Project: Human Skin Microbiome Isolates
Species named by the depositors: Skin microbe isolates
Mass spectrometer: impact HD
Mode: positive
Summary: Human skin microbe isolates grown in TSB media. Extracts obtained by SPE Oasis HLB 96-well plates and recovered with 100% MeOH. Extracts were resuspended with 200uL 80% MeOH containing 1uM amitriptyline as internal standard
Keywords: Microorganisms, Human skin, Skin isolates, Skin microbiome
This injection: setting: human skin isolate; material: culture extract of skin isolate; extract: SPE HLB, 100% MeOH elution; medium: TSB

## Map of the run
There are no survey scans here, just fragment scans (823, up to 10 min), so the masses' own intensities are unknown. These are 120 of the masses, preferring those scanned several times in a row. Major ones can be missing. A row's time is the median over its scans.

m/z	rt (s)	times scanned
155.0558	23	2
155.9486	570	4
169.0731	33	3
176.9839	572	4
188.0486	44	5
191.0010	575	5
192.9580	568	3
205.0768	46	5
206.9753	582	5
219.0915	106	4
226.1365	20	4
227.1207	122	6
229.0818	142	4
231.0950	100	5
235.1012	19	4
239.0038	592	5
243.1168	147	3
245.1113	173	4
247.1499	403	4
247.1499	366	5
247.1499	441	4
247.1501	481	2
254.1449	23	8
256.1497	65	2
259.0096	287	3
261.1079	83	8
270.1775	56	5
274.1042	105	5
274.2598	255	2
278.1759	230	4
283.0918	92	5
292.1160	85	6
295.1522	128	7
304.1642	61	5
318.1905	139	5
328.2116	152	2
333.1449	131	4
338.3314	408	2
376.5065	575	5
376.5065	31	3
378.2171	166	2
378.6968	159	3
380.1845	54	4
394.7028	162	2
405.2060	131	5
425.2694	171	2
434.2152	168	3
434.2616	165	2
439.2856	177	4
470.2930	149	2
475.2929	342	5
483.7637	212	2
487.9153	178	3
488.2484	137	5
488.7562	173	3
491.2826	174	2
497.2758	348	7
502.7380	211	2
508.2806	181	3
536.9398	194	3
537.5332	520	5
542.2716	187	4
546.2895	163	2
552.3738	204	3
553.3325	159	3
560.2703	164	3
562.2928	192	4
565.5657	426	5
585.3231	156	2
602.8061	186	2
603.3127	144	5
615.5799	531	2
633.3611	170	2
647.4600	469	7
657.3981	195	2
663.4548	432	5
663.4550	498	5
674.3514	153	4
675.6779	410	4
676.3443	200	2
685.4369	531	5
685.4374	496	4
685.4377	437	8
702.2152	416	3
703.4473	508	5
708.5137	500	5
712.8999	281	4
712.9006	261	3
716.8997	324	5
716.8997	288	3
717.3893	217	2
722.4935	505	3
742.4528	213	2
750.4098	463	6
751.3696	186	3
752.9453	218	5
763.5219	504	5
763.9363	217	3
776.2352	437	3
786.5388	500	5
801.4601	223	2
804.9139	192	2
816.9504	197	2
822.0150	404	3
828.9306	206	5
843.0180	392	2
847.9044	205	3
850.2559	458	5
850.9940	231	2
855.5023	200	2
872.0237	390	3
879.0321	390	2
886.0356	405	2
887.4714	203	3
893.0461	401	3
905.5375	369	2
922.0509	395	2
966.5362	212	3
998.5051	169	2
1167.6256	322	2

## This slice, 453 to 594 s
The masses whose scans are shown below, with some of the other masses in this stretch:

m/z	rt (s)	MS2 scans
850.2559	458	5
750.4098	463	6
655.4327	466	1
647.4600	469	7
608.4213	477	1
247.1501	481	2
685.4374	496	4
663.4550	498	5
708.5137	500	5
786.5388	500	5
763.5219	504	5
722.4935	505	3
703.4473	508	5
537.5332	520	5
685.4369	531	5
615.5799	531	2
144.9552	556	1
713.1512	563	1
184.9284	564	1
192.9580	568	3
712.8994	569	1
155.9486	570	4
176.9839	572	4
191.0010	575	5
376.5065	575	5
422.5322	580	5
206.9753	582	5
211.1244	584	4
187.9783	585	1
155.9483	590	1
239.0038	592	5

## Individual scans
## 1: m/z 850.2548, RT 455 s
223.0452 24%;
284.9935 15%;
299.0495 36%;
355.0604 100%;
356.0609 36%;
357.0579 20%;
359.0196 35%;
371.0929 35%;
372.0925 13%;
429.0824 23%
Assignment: Ion formula probably C42H44NO18+. Another ion of the same compound would help confirm this. Estimated probability 0.77.
Assigned peaks: m/z 223.0452 C7H11O8+; m/z 372.0925 C15H18NO10+; m/z 429.0824 C21H17O10+

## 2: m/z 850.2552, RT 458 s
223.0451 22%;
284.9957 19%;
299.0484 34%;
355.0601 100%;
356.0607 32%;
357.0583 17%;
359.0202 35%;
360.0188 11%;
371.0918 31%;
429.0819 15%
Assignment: Ion formula probably C42H44NO18+. Another ion of the same compound would help confirm this. Estimated probability 0.78.
Assigned peaks: m/z 223.0451 C7H11O8+; m/z 284.9957 C6H7NO12+•; m/z 360.0188 C12H10NO12+; m/z 371.0918 C23H15O5+; m/z 429.0819 C21H17O10+

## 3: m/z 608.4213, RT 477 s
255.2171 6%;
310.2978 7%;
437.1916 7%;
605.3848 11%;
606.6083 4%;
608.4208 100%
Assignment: Ion formula probably C31H64NO6P2+. This scan alone may not settle the call.

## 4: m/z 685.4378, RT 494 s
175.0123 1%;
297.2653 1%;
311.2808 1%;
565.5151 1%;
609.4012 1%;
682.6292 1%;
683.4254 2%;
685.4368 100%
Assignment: Composition C42H63NaO4P+; not identified further. Another ion of the same compound would help confirm this.

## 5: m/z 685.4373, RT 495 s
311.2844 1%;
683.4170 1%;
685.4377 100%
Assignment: Composition C42H63NaO4P+; not identified further. Another ion of the same compound would help confirm this.

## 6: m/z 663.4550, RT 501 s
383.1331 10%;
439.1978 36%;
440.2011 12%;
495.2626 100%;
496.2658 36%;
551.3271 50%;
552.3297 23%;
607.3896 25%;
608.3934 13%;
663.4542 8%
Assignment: Level 2: Tris(2,4-di-tert-butylphenyl)phosphate | C42H63O4P | [M+H]+ | CC(C)(C)c1ccc(OP(=O)(Oc2ccc(C(C)(C)C)cc2C(C)(C)C)Oc2ccc(C(C)(C)C)cc2C(C)(C)C)c(C(C)(C)C)c1.
Assigned peaks: m/z 551.3271 C34H48O4P+; m/z 607.3896 C38H56O4P+ (loss of C4H8); m/z 663.4542 C42H64O4P+ (precursor)

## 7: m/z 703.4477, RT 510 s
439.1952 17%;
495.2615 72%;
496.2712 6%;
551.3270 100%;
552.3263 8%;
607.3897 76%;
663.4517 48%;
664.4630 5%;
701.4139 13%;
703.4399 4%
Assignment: Ion formula probably C42H65NaO5P+. Estimated probability 0.87.

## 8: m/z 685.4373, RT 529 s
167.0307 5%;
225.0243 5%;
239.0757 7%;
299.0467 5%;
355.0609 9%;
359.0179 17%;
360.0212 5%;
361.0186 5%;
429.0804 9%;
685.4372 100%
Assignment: Ion formula probably C42H63NaO4P+. Another ion of the same compound would help confirm this.

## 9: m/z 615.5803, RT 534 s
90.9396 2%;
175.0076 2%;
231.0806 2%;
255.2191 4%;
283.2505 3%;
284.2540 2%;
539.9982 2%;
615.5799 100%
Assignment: Ion formula probably C38H76N2NaO2+. This scan alone may not settle the call.

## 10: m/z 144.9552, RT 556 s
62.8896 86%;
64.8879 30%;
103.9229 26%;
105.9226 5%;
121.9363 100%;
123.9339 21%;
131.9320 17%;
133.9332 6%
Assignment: Reads as inorganic or metal-containing ion. Estimated probability 0.80.

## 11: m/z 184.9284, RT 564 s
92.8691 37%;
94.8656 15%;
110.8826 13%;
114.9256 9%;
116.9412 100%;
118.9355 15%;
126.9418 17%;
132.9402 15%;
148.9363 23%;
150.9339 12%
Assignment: Reads as inorganic or metal-containing ion. Estimated probability 0.80.

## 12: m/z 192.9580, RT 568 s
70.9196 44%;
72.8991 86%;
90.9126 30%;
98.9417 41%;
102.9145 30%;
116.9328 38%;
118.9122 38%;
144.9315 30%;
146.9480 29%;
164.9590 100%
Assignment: Reads as inorganic or metal-containing ion. Estimated probability 0.80.

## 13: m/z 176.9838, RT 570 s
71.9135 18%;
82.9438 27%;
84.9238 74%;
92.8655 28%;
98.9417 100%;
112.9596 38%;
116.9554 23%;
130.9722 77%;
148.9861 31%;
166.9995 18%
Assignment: Reads as inorganic or metal-containing ion. Estimated probability 0.80.

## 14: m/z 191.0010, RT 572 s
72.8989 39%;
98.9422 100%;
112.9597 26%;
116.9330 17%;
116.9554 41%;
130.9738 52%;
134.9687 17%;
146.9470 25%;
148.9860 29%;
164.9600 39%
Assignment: Reads as inorganic or metal-containing ion. Estimated probability 0.80.

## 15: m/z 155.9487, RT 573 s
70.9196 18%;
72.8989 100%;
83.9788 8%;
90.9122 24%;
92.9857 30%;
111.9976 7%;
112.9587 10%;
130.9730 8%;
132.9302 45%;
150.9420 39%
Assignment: Reads as inorganic or metal-containing ion. Estimated probability 0.80.

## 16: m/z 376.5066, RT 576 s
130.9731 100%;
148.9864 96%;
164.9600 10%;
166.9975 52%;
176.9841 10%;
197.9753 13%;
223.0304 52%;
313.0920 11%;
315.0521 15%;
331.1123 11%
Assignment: Reads as inorganic or metal-containing ion. This scan alone may not settle the call. Estimated probability 0.77.

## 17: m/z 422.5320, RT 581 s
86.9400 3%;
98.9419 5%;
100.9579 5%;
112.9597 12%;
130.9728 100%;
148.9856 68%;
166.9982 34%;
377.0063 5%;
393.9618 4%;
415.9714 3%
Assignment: Reads as inorganic or metal-containing ion. Estimated probability 0.80.

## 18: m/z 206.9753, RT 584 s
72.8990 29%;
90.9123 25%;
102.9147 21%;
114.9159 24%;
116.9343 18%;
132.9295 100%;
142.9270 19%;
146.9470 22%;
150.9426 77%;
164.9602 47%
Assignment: Reads as inorganic or metal-containing ion. Estimated probability 0.80.

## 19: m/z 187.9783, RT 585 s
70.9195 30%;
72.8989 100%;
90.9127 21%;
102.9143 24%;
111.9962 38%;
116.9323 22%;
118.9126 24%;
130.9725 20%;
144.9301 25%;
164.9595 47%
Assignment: Reads as inorganic or metal-containing ion. Estimated probability 0.80.

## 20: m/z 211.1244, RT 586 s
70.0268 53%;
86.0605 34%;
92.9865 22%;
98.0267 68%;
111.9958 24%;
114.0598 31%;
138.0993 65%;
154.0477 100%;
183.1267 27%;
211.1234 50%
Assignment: Not annotated.

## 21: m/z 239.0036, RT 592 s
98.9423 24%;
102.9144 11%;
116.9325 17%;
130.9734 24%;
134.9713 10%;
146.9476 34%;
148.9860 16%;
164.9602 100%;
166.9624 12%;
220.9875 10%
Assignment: Reads as inorganic or metal-containing ion. Estimated probability 0.80.

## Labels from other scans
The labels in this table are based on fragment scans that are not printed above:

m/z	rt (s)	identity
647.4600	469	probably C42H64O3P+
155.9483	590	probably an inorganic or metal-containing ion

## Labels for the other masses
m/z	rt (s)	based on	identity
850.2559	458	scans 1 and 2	tentatively C42H44NO18+
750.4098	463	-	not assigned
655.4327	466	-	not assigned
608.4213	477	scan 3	tentatively C31H64NO6P2+
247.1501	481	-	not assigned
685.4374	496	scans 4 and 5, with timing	probably [M+Na]+ of the molecule that gives 663.4550 (putatively Tris(2,4-di-tert-butylphenyl)phosphate), usually a lab contaminant
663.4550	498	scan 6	putatively Tris(2,4-di-tert-butylphenyl)phosphate, C42H63O4P [M+H]+, usually a lab contaminant
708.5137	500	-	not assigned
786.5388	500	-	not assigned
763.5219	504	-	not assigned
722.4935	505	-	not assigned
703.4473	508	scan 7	tentatively C42H65NaO5P+
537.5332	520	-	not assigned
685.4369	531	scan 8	tentatively C42H63NaO4P+
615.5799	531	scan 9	tentatively C38H76N2NaO2+
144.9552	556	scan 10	probably an inorganic or metal-containing ion
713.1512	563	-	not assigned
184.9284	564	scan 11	probably an inorganic or metal-containing ion
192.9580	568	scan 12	probably an inorganic or metal-containing ion
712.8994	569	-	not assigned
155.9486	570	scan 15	probably an inorganic or metal-containing ion
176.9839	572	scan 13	probably an inorganic or metal-containing ion
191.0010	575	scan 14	probably an inorganic or metal-containing ion
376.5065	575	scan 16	probably an inorganic or metal-containing ion
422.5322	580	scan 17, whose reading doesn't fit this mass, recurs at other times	not assigned (perhaps background, or a peak's tail)
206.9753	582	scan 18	probably an inorganic or metal-containing ion
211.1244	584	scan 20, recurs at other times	not assigned (perhaps background, or a peak's tail)
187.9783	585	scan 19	probably an inorganic or metal-containing ion
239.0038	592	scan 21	probably an inorganic or metal-containing ion

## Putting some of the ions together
- At 498 s, 2 masses probably come from one molecule, putatively Tris(2,4-di-tert-butylphenyl)phosphate (C42H63O4P), usually a lab contaminant: 663.4550 [M+H]+ and 685.4374 [M+Na]+.